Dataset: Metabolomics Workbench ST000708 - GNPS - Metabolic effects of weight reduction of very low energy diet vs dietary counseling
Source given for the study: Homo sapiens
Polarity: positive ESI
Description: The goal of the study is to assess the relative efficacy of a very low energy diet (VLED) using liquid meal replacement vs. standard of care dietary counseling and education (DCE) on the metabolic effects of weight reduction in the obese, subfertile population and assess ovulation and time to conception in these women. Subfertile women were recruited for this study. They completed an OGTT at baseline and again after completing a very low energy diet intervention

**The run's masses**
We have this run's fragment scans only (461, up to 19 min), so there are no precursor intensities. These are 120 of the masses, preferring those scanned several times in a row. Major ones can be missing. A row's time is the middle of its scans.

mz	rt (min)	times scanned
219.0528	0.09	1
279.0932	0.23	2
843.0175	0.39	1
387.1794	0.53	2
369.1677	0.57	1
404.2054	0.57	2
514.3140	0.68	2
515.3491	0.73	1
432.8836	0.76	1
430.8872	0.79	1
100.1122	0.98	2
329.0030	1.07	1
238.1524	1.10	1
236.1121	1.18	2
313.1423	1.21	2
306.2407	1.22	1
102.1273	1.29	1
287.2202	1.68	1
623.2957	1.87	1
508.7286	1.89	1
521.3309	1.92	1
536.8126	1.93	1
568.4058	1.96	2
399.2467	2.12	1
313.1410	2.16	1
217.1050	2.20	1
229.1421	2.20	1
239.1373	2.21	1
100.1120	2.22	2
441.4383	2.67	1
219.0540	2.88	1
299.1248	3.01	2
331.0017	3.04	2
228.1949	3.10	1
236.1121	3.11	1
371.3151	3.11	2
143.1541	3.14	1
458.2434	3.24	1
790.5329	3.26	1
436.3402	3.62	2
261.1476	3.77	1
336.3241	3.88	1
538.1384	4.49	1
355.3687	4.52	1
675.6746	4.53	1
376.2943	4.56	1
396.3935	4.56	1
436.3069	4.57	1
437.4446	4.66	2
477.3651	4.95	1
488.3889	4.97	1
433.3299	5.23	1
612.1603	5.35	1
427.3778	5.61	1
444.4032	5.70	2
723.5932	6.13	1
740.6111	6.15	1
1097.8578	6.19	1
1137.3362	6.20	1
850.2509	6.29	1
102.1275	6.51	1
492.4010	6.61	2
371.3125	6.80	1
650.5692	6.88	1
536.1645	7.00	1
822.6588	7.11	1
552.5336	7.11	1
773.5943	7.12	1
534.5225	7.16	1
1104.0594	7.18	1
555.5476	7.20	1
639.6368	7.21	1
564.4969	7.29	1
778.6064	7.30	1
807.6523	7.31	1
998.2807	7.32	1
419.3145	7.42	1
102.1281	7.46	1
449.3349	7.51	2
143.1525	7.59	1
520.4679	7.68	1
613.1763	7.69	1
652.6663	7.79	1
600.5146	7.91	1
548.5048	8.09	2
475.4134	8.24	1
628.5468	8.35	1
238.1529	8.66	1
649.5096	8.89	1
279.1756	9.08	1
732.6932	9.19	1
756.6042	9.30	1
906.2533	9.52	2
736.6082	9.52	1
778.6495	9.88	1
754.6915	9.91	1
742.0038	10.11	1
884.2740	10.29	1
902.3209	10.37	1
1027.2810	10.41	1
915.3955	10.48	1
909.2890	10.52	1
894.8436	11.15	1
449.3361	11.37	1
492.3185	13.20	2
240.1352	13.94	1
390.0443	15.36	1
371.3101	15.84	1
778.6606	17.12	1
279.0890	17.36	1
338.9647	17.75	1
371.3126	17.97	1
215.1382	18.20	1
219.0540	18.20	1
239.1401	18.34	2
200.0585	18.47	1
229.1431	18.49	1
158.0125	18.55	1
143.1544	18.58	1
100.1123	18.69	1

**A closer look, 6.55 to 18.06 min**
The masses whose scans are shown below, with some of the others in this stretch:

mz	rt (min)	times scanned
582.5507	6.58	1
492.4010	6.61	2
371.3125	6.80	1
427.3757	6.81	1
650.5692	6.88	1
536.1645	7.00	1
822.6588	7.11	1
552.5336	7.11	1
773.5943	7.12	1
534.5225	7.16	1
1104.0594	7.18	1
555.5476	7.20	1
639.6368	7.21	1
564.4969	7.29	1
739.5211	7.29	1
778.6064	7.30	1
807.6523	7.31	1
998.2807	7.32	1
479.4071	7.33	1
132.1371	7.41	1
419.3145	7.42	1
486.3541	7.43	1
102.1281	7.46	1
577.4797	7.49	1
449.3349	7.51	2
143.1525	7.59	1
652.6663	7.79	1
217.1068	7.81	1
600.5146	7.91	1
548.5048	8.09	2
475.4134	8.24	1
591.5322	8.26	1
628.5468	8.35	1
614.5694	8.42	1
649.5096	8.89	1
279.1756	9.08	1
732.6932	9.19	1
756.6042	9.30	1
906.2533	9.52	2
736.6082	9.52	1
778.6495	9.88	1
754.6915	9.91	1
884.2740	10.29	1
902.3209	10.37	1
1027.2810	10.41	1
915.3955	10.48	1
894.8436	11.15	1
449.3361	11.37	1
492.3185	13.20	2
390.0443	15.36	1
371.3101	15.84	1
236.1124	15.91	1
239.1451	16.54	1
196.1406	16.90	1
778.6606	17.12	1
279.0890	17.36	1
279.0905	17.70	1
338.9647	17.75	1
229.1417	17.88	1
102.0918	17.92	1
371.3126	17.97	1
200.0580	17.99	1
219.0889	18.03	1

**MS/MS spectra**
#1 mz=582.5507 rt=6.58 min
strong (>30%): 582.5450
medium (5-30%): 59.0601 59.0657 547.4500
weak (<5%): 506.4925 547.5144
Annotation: Losses from the precursor: H2O + NH3 to 547.5144. Small ions: 59.0601 C2H7N2+.

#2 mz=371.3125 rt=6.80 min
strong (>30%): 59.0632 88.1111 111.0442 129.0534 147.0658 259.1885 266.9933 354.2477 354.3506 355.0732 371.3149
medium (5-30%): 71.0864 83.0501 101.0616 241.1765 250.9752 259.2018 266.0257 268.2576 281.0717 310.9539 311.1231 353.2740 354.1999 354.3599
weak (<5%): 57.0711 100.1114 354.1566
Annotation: Ion formula probably C22H43O4+. This scan alone may not settle the call.

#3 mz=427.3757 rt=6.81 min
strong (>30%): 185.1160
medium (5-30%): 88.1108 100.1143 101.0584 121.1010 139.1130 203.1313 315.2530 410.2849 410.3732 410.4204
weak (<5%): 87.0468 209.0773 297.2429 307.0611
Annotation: Tentative formulas, best first: C26H51O4+, score 0.60. If right, neutral C26H50O4, [M+H]+. Small ions: 121.1010 C9H13+.

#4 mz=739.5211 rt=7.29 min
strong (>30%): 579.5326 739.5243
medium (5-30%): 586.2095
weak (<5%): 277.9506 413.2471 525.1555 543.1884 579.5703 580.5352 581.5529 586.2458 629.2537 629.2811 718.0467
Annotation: Tentative formulas, best first: C42H76O8P+, score 0.09.

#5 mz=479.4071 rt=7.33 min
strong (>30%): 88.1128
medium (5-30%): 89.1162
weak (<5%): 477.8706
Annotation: Ion formula probably C30H55O4+. May be an in-source fragment. Some main peaks are unassigned, so the spectrum may be mixed.

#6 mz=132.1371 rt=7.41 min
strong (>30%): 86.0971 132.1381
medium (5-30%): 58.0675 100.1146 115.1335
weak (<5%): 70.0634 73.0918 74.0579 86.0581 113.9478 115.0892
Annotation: Ion formula probably C7H18NO+. This spectrum alone may not be enough to confirm it. Estimated probability 0.73.

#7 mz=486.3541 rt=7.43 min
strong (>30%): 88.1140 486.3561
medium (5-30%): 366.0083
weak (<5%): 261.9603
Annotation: Ion formula probably C28H49NNaO4+. This ion alone may not settle the call.

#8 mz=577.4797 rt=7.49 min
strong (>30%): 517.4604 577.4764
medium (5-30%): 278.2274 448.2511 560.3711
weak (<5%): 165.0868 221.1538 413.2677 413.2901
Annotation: Ion formula probably C34H66NaO5+.

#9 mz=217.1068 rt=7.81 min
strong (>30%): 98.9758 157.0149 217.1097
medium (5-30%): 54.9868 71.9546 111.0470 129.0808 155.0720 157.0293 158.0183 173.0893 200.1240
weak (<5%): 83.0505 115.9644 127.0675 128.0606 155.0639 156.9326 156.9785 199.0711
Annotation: Ion formula probably C10H17O5+. This spectrum alone may not be enough to confirm it. Some main peaks are unassigned, so the spectrum may be mixed.

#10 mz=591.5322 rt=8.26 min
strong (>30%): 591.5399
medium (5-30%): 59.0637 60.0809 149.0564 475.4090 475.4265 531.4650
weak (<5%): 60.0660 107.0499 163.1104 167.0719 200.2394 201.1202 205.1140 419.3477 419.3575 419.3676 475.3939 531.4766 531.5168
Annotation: Small ions: 107.0499 C7H7O+, 60.0809 C3H10N+.

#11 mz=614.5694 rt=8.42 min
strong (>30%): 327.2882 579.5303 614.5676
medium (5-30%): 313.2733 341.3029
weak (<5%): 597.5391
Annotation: Assigned ions: 341.3029 C21H41O3+, 327.2882 C20H39O3+, 313.2733 C19H37O3+. diacylglycerol; DG 17:0_17:0; C37H72O5; [M+NH4]+.

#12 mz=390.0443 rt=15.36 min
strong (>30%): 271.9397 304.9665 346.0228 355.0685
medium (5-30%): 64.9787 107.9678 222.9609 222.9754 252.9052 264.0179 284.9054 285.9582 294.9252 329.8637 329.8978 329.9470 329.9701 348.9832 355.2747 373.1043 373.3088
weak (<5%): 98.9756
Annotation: Reads as inorganic or metal-containing ion. Estimated probability 0.80.

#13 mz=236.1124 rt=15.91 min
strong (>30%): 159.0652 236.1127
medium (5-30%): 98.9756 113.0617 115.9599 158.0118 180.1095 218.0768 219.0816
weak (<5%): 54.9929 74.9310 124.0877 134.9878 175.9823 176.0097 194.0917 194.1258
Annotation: Ion formula probably C9H18NO6+. This spectrum alone may not be enough to confirm it. Estimated probability 0.73.
Chance of each structure for C9H14O6 [M+NH4]+:
  triacetin, CC(=O)OCC(COC(C)=O)OC(C)=O (0.51)
  none of these (0.49)

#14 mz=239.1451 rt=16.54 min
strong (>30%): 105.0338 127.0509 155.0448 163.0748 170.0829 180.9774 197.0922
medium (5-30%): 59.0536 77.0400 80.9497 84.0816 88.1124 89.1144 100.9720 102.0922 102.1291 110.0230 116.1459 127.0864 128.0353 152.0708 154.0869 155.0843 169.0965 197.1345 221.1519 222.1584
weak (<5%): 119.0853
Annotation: Losses from the precursor: C2H2O to 197.1345.

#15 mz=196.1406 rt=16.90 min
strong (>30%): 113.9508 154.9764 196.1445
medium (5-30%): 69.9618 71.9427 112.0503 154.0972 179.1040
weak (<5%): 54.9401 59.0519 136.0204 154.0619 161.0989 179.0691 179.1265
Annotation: No annotation.

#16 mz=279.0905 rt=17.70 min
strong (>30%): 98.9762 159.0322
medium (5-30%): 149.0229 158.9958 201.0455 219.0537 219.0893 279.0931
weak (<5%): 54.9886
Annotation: Reads as metal adduct ion. Estimated probability 0.62.

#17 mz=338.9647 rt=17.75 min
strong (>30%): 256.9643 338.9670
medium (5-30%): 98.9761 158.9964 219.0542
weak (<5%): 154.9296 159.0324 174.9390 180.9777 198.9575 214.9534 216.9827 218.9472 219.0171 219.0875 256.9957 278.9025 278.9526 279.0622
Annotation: Reads as inorganic or metal-containing ion. Estimated probability 0.80.

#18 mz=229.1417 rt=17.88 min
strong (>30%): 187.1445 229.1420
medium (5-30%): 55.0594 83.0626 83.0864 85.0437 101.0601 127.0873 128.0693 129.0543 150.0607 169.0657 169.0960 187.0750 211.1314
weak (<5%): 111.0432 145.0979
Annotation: Ion formula probably C12H21O4+. This spectrum alone may not be enough to confirm it.

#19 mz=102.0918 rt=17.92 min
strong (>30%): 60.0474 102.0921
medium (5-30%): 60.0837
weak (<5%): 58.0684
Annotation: Ion formula probably C5H12NO+.

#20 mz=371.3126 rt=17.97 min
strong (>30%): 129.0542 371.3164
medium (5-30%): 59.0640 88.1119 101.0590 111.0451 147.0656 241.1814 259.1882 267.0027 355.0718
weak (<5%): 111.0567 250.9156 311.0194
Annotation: Ion formula C22H43O4+; adduct and structure open. This scan alone may not settle the call.

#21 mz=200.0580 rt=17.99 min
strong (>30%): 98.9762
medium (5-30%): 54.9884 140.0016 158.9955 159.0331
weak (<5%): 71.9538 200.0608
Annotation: Probably not a sample metabolite as such: calcium adduct ion, CaC7H14NO3+. Estimated probability 0.58.

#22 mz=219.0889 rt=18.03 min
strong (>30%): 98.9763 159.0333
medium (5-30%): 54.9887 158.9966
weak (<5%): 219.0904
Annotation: Reads as metal adduct ion. Estimated probability 0.71.

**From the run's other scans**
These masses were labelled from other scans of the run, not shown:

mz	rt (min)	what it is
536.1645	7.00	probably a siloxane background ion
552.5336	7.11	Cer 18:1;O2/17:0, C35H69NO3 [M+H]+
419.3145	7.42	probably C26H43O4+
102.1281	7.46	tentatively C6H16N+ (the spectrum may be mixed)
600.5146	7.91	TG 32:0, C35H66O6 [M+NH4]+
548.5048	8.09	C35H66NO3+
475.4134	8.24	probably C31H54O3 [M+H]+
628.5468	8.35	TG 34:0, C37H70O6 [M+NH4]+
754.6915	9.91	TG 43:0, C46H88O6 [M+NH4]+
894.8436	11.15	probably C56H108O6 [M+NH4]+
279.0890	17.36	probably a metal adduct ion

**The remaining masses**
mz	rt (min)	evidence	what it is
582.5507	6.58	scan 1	unassigned
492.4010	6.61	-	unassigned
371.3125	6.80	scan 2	tentatively C22H43O4+
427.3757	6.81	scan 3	unassigned
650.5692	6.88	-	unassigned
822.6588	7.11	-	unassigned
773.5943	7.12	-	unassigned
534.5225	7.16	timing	probably [M+H-H2O]+ of the molecule that gives 552.5336 (Cer 18:1;O2/17:0)
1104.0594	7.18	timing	probably [2M+H]+ of the molecule that gives 552.5336 (Cer 18:1;O2/17:0)
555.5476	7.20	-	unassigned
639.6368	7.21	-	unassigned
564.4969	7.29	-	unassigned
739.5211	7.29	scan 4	unassigned
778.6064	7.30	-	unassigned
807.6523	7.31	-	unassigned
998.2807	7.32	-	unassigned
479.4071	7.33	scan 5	tentatively C30H55O4+ (the spectrum may be mixed)
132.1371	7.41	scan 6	tentatively C7H18NO+
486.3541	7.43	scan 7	tentatively C28H49NNaO4+
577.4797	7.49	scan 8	tentatively C34H66NaO5+
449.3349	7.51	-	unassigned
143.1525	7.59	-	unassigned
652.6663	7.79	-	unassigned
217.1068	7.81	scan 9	tentatively C10H17O5+ (the spectrum may be mixed)
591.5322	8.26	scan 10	unassigned
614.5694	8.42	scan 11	DG 17:0_17:0, C37H72O5 [M+NH4]+
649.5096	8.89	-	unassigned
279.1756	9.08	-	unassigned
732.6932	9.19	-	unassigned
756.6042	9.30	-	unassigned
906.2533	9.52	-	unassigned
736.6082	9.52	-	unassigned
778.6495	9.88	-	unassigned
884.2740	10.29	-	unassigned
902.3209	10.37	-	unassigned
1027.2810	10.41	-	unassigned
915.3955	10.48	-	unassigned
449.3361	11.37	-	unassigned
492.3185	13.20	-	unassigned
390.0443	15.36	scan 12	probably an inorganic or metal-containing ion
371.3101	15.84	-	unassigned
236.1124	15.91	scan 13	tentatively C9H18NO6+
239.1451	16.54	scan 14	unassigned
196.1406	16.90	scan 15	unassigned
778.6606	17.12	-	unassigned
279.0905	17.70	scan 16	probably a metal adduct ion
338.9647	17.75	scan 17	probably an inorganic or metal-containing ion
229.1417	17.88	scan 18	tentatively C12H21O4+
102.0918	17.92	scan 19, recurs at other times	tentatively C5H12NO+ (perhaps background, or a peak's tail)
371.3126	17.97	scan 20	probably C22H43O4+
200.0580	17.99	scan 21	probably a calcium adduct ion
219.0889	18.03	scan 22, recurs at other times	probably a metal adduct ion (perhaps background, or a peak's tail)

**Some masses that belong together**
- At 7.11 min, 3 masses probably come from one molecule, Cer 18:1;O2/17:0 (C35H69NO3): 552.5336 [M+H]+, 534.5225 [M+H-H2O]+ and 1104.0594 [2M+H]+.